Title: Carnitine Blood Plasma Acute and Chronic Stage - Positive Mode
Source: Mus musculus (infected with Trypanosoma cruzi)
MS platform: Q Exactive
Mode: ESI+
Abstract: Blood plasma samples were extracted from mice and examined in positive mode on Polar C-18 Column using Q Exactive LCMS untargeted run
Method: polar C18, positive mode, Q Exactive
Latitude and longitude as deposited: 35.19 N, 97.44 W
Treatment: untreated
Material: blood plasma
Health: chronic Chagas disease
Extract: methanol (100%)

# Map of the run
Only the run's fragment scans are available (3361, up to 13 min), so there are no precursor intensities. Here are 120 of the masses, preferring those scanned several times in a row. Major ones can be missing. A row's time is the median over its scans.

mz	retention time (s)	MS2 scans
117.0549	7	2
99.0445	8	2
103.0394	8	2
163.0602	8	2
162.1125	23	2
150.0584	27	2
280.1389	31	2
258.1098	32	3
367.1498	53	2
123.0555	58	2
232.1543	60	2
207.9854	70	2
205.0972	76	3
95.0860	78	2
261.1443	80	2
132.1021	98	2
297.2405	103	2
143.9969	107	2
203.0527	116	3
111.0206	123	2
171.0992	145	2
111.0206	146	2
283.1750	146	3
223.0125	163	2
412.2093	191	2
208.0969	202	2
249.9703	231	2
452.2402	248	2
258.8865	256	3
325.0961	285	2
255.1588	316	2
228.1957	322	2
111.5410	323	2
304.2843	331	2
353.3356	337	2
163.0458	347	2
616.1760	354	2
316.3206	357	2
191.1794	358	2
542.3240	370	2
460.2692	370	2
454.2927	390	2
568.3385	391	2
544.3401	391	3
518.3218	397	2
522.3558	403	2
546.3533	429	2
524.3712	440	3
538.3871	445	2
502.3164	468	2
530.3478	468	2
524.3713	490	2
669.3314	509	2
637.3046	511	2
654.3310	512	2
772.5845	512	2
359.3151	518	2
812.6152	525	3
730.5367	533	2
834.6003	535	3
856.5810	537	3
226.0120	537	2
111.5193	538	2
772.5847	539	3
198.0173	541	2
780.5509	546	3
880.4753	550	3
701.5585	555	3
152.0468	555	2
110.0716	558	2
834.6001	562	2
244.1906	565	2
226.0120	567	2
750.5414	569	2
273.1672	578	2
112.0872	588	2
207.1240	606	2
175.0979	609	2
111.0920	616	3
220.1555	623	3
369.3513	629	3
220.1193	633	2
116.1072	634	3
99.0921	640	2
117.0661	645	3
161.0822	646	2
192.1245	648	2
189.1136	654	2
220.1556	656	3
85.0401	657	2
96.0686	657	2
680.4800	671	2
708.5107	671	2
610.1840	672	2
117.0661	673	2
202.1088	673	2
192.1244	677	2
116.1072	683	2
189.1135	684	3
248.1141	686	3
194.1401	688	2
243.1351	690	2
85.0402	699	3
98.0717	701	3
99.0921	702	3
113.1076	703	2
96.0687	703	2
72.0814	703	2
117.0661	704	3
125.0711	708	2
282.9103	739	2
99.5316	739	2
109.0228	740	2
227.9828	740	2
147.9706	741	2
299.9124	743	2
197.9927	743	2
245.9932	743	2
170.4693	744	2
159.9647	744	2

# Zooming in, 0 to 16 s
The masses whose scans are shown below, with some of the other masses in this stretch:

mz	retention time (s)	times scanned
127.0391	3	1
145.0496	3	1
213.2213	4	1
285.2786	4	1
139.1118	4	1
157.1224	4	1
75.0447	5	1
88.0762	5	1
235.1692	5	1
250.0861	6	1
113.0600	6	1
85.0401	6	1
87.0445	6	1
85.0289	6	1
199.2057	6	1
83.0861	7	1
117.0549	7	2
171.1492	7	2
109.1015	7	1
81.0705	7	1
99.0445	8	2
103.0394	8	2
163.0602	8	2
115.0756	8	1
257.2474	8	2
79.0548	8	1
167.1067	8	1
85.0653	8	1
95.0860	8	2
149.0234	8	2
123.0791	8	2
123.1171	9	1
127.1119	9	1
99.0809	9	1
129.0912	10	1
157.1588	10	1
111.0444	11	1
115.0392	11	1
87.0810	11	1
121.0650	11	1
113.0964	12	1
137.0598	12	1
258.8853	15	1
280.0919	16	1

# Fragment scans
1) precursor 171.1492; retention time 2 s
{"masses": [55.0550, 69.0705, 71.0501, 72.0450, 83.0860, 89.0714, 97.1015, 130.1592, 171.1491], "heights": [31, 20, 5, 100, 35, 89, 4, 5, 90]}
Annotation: Ion C9H19N2O+, likely [M+H]+ of C9H18N2O; structure open.
Peaks:
- 171.1491 C9H19N2O+ (precursor)
- 97.1015 C7H13+
- 89.0714 C3H9N2O+
- 83.0860 C6H11+
- 72.0450 C3H6NO+
- 71.0501 C4H7O+
- 69.0705 C5H9+
- 55.0550 C4H7+
Possible structures for C9H18N2O [M+H]+ (probability):
- 0.24 3-Cyclohexyl-1,1-dimethylurea, CN(C)C(=O)NC1CCCCC1
- 0.76 other

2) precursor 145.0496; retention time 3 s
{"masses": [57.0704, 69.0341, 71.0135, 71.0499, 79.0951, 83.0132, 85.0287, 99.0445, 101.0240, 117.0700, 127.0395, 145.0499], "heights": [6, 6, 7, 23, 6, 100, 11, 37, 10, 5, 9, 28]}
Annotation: Composition C6H9O4+; not identified further.
Peaks:
- 145.0499 C6H9O4+ (precursor)
- 127.0395 C6H7O3+
- 101.0240 C4H5O3+
- 99.0445 C5H7O2+
- 85.0287 C4H5O2+
- 83.0132 C4H3O2+
- 71.0499 C4H7O+
- 71.0135 C3H3O2+
- 69.0341 C4H5O+
- 57.0704 C4H9+

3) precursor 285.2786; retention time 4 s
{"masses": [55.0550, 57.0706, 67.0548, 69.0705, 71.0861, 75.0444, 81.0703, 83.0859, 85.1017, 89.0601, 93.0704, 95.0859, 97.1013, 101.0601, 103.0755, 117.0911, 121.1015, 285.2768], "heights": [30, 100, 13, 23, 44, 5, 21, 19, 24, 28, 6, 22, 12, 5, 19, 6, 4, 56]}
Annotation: [M+H]+ of C18H36O2. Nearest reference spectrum Methyl heptadecanoate, CCCCCCCCCCCCCCCCC(=O)OC; the fit is partial, so an isomer is as likely. Chain, branch and double-bond positions are not determined. Compound class: Fatty Acyls.
Peaks:
- 285.2768 C18H37O2+ (precursor)
- 103.0755 C5H11O2+
- 95.0859 C7H11+
- 83.0859 C6H11+
- 81.0703 C6H9+
- 71.0861 C5H11+
- 69.0705 C5H9+
- 67.0548 C5H7+
- 57.0706 C4H9+

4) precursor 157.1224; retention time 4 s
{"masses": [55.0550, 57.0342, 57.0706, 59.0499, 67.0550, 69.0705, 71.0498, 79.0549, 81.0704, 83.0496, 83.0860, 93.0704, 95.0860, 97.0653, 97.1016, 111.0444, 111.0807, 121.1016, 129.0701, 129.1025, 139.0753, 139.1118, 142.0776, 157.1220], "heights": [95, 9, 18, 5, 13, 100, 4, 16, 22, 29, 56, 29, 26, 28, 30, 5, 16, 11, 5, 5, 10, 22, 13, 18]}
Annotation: Ion C9H17O2+, likely [M+H]+ of C9H16O2; structure open. Class: Lactones.
Peaks:
- 157.1220 C9H17O2+ (precursor)
- 139.1118 C9H15O+
- 121.1016 C9H13+
- 111.0807 C7H11O+
- 97.1016 C7H13+
- 97.0653 C6H9O+
- 95.0860 C7H11+
- 93.0704 C7H9+
- 83.0860 C6H11+
- 83.0496 C5H7O+
- 81.0704 C6H9+
- 79.0549 C6H7+
- 71.0498 C4H7O+
- 69.0705 C5H9+
- 67.0550 C5H7+
- 59.0499 C3H7O+
- 57.0706 C4H9+
- 57.0342 C3H5O+
- 55.0550 C4H7+
Possible structures for C9H16O2 [M+H]+ (probability):
- 0.07 Hept-trans-2-en-1-yl acetate, CCCCC=CCOC(C)=O
- 0.06 hex-2-en-1-yl propanoate, CCCC=CCOC(=O)CC
- 0.04 Delta-nonalactone, CCCCC1CCCC(=O)O1
- 0.03 Allyl hexanoate, C=CCOC(=O)CCCCC
- 0.80 other

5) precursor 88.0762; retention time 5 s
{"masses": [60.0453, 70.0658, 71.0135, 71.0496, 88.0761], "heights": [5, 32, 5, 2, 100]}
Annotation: Ion C4H10NO+, likely [M+H]+ of C4H9NO; structure open.
Peaks:
- 88.0761 C4H10NO+ (precursor)
- 71.0496 C4H7O+
- 70.0658 C4H8N+
- 60.0453 C2H6NO+
Possible structures for C4H9NO [M+H]+ (probability):
- 0.32 2-(1-Aziridinyl)ethanol, OCCN1CC1
- 0.06 pyrrolidin-3-ol, OC1CCNC1
- 0.05 3-aminobutan-2-one, CC(=O)C(C)N
- 0.57 other

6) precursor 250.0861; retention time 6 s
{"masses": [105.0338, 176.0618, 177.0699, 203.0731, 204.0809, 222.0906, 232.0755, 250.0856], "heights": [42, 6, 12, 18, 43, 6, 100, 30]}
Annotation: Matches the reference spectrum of 2-Cyano-3,3-diphenylacrylic acid. Formula C16H11NO2, ion [M+H]+, structure N#CC(C(=O)O)=C(c1ccccc1)c1ccccc1.
Peaks:
- 250.0856 C16H12NO2+ (precursor)
- 232.0755 C16H10NO+
- 204.0809 C15H10N+
- 203.0731 C15H9N+•
- 177.0699 C14H9+
- 105.0338 C7H5O+

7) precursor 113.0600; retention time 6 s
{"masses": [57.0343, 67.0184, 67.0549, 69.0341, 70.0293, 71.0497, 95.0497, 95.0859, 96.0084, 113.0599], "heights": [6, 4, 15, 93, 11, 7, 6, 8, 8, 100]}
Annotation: Composition C6H9O2+; not identified further.
Peaks:
- 113.0599 C6H9O2+ (precursor)
- 95.0497 C6H7O+
- 71.0497 C4H7O+
- 69.0341 C4H5O+
- 67.0549 C5H7+
- 67.0184 C4H3O+
- 57.0343 C3H5O+

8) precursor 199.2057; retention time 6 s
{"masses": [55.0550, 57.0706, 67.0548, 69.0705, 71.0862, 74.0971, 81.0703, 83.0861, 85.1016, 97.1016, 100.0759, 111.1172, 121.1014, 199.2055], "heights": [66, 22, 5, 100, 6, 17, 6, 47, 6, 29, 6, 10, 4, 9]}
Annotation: Ion C13H27O+, likely [M+H]+ of C13H26O; structure open.
Peaks:
- 199.2055 C13H27O+ (precursor)
- 111.1172 C8H15+
- 97.1016 C7H13+
- 85.1016 C6H13+
- 83.0861 C6H11+
- 81.0703 C6H9+
- 71.0862 C5H11+
- 69.0705 C5H9+
- 67.0548 C5H7+
- 57.0706 C4H9+
- 55.0550 C4H7+

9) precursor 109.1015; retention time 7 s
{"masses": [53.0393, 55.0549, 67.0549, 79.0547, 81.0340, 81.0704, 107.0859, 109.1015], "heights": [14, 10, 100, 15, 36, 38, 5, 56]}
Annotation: Composition C8H13+; not identified further. May be an in-source fragment.
Peaks:
- 109.1015 C8H13+ (precursor)
- 81.0704 C6H9+
- 79.0547 C6H7+
- 67.0549 C5H7+
- 55.0549 C4H7+
- 53.0393 C4H5+

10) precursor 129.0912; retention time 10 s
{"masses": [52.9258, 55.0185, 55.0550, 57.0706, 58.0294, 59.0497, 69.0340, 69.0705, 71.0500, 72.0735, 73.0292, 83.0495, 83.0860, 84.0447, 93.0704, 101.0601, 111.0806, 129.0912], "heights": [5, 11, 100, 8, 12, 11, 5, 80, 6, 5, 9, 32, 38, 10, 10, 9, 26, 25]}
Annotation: Ion C7H13O2+, likely [M+H]+ of C7H12O2; structure open.
Peaks:
- 129.0912 C7H13O2+ (precursor)
- 111.0806 C7H11O+
- 101.0601 C5H9O2+
- 93.0704 C7H9+
- 83.0860 C6H11+
- 83.0495 C5H7O+
- 73.0292 C3H5O2+
- 71.0500 C4H7O+
- 69.0705 C5H9+
- 69.0340 C4H5O+
- 59.0497 C3H7O+
- 57.0706 C4H9+
- 55.0550 C4H7+
- 55.0185 C3H3O+

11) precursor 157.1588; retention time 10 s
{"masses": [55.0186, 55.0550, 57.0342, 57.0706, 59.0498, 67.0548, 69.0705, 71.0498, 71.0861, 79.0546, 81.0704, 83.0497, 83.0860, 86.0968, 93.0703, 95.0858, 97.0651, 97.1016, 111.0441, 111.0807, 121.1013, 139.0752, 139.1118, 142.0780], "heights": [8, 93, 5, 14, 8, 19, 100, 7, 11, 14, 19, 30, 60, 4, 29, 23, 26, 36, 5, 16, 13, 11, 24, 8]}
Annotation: Ion C10H21O+, likely [M+H]+ of C10H20O; structure open.
Peaks:
- 97.1016 C7H13+
- 95.0858 C7H11+
- 83.0860 C6H11+
- 81.0704 C6H9+
- 71.0861 C5H11+
- 71.0498 C4H7O+
- 69.0705 C5H9+
- 67.0548 C5H7+
- 59.0498 C3H7O+
- 57.0706 C4H9+
- 57.0342 C3H5O+
- 55.0550 C4H7+

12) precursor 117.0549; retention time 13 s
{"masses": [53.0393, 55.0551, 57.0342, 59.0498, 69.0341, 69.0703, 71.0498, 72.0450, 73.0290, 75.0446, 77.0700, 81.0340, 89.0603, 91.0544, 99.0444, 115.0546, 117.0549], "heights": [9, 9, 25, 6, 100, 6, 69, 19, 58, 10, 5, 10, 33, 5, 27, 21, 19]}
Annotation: Ion C5H9O3+, likely [M+H]+ of C5H8O3; structure open.
Peaks:
- 117.0549 C5H9O3+ (precursor)
- 99.0444 C5H7O2+
- 89.0603 C4H9O2+
- 81.0340 C5H5O+
- 75.0446 C3H7O2+
- 73.0290 C3H5O2+
- 71.0498 C4H7O+
- 69.0341 C4H5O+
- 59.0498 C3H7O+
- 57.0342 C3H5O+
- 55.0551 C4H7+
- 53.0393 C4H5+
Possible structures for C5H8O3 [M+H]+ (probability):
- 0.08 2-(hydroxymethyl)-2,3-dihydrofuran-3-ol, OCC1OC=CC1O
- 0.04 3,7-dioxabicyclo[4.1.0]heptan-5-ol, OC1COCC2OC12
- 0.88 other

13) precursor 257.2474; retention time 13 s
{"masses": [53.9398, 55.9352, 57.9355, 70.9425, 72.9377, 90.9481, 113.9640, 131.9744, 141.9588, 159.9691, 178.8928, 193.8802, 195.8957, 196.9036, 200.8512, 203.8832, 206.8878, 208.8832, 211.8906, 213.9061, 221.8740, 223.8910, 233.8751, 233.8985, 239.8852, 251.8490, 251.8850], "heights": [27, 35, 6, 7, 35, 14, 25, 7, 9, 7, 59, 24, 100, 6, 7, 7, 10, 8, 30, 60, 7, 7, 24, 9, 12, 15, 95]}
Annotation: Reads as inorganic or metal-containing ion.

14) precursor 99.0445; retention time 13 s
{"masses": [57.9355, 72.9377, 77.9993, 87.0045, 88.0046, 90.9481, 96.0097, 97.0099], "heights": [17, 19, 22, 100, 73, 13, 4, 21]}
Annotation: Elutes with scan 12, and the two masses fit one molecule, C5H8O3, as [M+H]+ there and [M+H-H2O]+ here. The ion is then C5H7O2+.

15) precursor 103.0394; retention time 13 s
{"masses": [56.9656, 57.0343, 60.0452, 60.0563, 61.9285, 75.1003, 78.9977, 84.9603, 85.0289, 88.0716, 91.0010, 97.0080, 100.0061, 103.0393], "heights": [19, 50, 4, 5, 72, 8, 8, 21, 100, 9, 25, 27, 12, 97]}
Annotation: Composition C4H7O3+; not identified further. May be an in-source fragment.

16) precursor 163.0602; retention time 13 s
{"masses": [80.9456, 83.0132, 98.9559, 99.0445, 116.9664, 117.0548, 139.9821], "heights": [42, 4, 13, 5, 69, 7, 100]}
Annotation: Composition C6H11O5+; not identified further. Much of the strong signal is not assigned to this ion.

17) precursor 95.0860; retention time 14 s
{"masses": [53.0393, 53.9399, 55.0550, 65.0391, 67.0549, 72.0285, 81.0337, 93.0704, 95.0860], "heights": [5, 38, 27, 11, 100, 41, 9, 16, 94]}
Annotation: Composition C7H11+; not identified further. A better scan would help confirm this.
Peaks:
- 95.0860 C7H11+ (precursor)
- 67.0549 C5H7+
- 65.0391 C5H5+
- 55.0550 C4H7+
- 53.0393 C4H5+
Possible structures for C7H12O [M+H-H2O]+ (probability):
- 0.12 2E,4Z-Heptadien-1-ol, CCC=CC=CCO
- 0.88 other

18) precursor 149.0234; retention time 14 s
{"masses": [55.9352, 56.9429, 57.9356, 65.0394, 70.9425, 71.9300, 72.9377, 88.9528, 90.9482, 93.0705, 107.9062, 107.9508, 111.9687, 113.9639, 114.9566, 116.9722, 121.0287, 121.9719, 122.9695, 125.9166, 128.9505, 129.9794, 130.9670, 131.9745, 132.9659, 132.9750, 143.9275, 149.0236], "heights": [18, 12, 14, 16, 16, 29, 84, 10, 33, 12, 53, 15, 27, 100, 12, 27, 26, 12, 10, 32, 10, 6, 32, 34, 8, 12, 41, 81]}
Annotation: Reads as inorganic or metal-containing ion.

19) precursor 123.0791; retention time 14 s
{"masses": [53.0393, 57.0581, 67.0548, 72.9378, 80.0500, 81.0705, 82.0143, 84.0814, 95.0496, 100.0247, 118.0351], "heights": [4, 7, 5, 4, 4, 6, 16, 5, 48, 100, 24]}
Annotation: Ion C8H11O+, likely [M+H]+ of C8H10O; structure open. Much of the strong signal is not assigned to this ion.

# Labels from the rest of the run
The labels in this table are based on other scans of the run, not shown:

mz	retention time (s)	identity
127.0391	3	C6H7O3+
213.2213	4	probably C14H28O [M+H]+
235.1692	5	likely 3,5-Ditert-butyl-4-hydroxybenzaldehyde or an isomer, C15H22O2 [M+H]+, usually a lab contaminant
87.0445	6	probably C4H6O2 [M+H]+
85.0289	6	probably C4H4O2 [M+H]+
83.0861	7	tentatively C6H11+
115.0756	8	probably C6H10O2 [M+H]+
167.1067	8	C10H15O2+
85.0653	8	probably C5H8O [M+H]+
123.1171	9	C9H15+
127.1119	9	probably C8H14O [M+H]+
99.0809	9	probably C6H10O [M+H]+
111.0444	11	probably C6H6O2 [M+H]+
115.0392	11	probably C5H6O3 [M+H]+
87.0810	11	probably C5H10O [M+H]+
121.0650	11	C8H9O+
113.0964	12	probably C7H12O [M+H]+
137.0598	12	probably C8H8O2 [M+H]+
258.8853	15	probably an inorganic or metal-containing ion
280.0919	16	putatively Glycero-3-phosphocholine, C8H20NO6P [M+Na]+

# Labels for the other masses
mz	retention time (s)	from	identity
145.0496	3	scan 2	C6H9O4+
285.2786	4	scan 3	tentatively Methyl heptadecanoate or an isomer, C18H36O2 [M+H]+, often an added standard
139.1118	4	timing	probably [M+H-H2O]+ of the molecule that gives 157.1224 (C9H16O2)
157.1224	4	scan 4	probably C9H16O2 [M+H]+
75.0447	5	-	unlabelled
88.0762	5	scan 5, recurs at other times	probably C4H9NO [M+H]+ (perhaps background, or a peak's tail)
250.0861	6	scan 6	putatively 2-Cyano-3,3-diphenylacrylic acid, C16H11NO2 [M+H]+
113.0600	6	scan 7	C6H9O2+
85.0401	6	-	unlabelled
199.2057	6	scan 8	probably C13H26O [M+H]+
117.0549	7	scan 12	probably C5H8O3 [M+H]+
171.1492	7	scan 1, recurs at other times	probably C9H18N2O [M+H]+ (perhaps background, or a peak's tail)
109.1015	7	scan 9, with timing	probably [M+H-H2O]+ of the molecule that gives 127.1119 (C8H14O)
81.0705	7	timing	probably [M+H-H2O]+ of the molecule that gives 99.0809 (C6H10O)
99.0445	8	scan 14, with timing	probably [M+H-H2O]+ of the molecule that gives 117.0549 (C5H8O3)
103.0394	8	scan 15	probably C4H7O3+
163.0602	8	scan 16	probably C6H11O5+ (the spectrum may be mixed)
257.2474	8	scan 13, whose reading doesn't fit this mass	unlabelled
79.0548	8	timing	probably [M+H-2H2O]+ of the molecule that gives 115.0756 (C6H10O2)
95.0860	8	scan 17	probably C7H11+
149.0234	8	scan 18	probably an inorganic or metal-containing ion
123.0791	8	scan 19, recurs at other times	probably C8H10O [M+H]+ (the spectrum may be mixed) (perhaps background, or a peak's tail)
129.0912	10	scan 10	probably C7H12O2 [M+H]+
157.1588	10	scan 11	probably C10H20O [M+H]+

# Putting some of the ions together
- At 4 s, 2 masses probably come from one molecule, C9H16O2: 157.1224 [M+H]+ and 139.1118 [M+H-H2O]+.
- At 7 s, 2 masses probably come from one molecule, C5H8O3: 117.0549 [M+H]+ and 99.0445 [M+H-H2O]+.
- At 8 s, 2 masses probably come from one molecule, C6H10O2: 115.0756 [M+H]+ and 79.0548 [M+H-2H2O]+.
- At 9 s, 2 masses probably come from one molecule, C8H14O: 127.1119 [M+H]+ and 109.1015 [M+H-H2O]+.
- At 9 s, 2 masses probably come from one molecule, C6H10O: 99.0809 [M+H]+ and 81.0705 [M+H-H2O]+.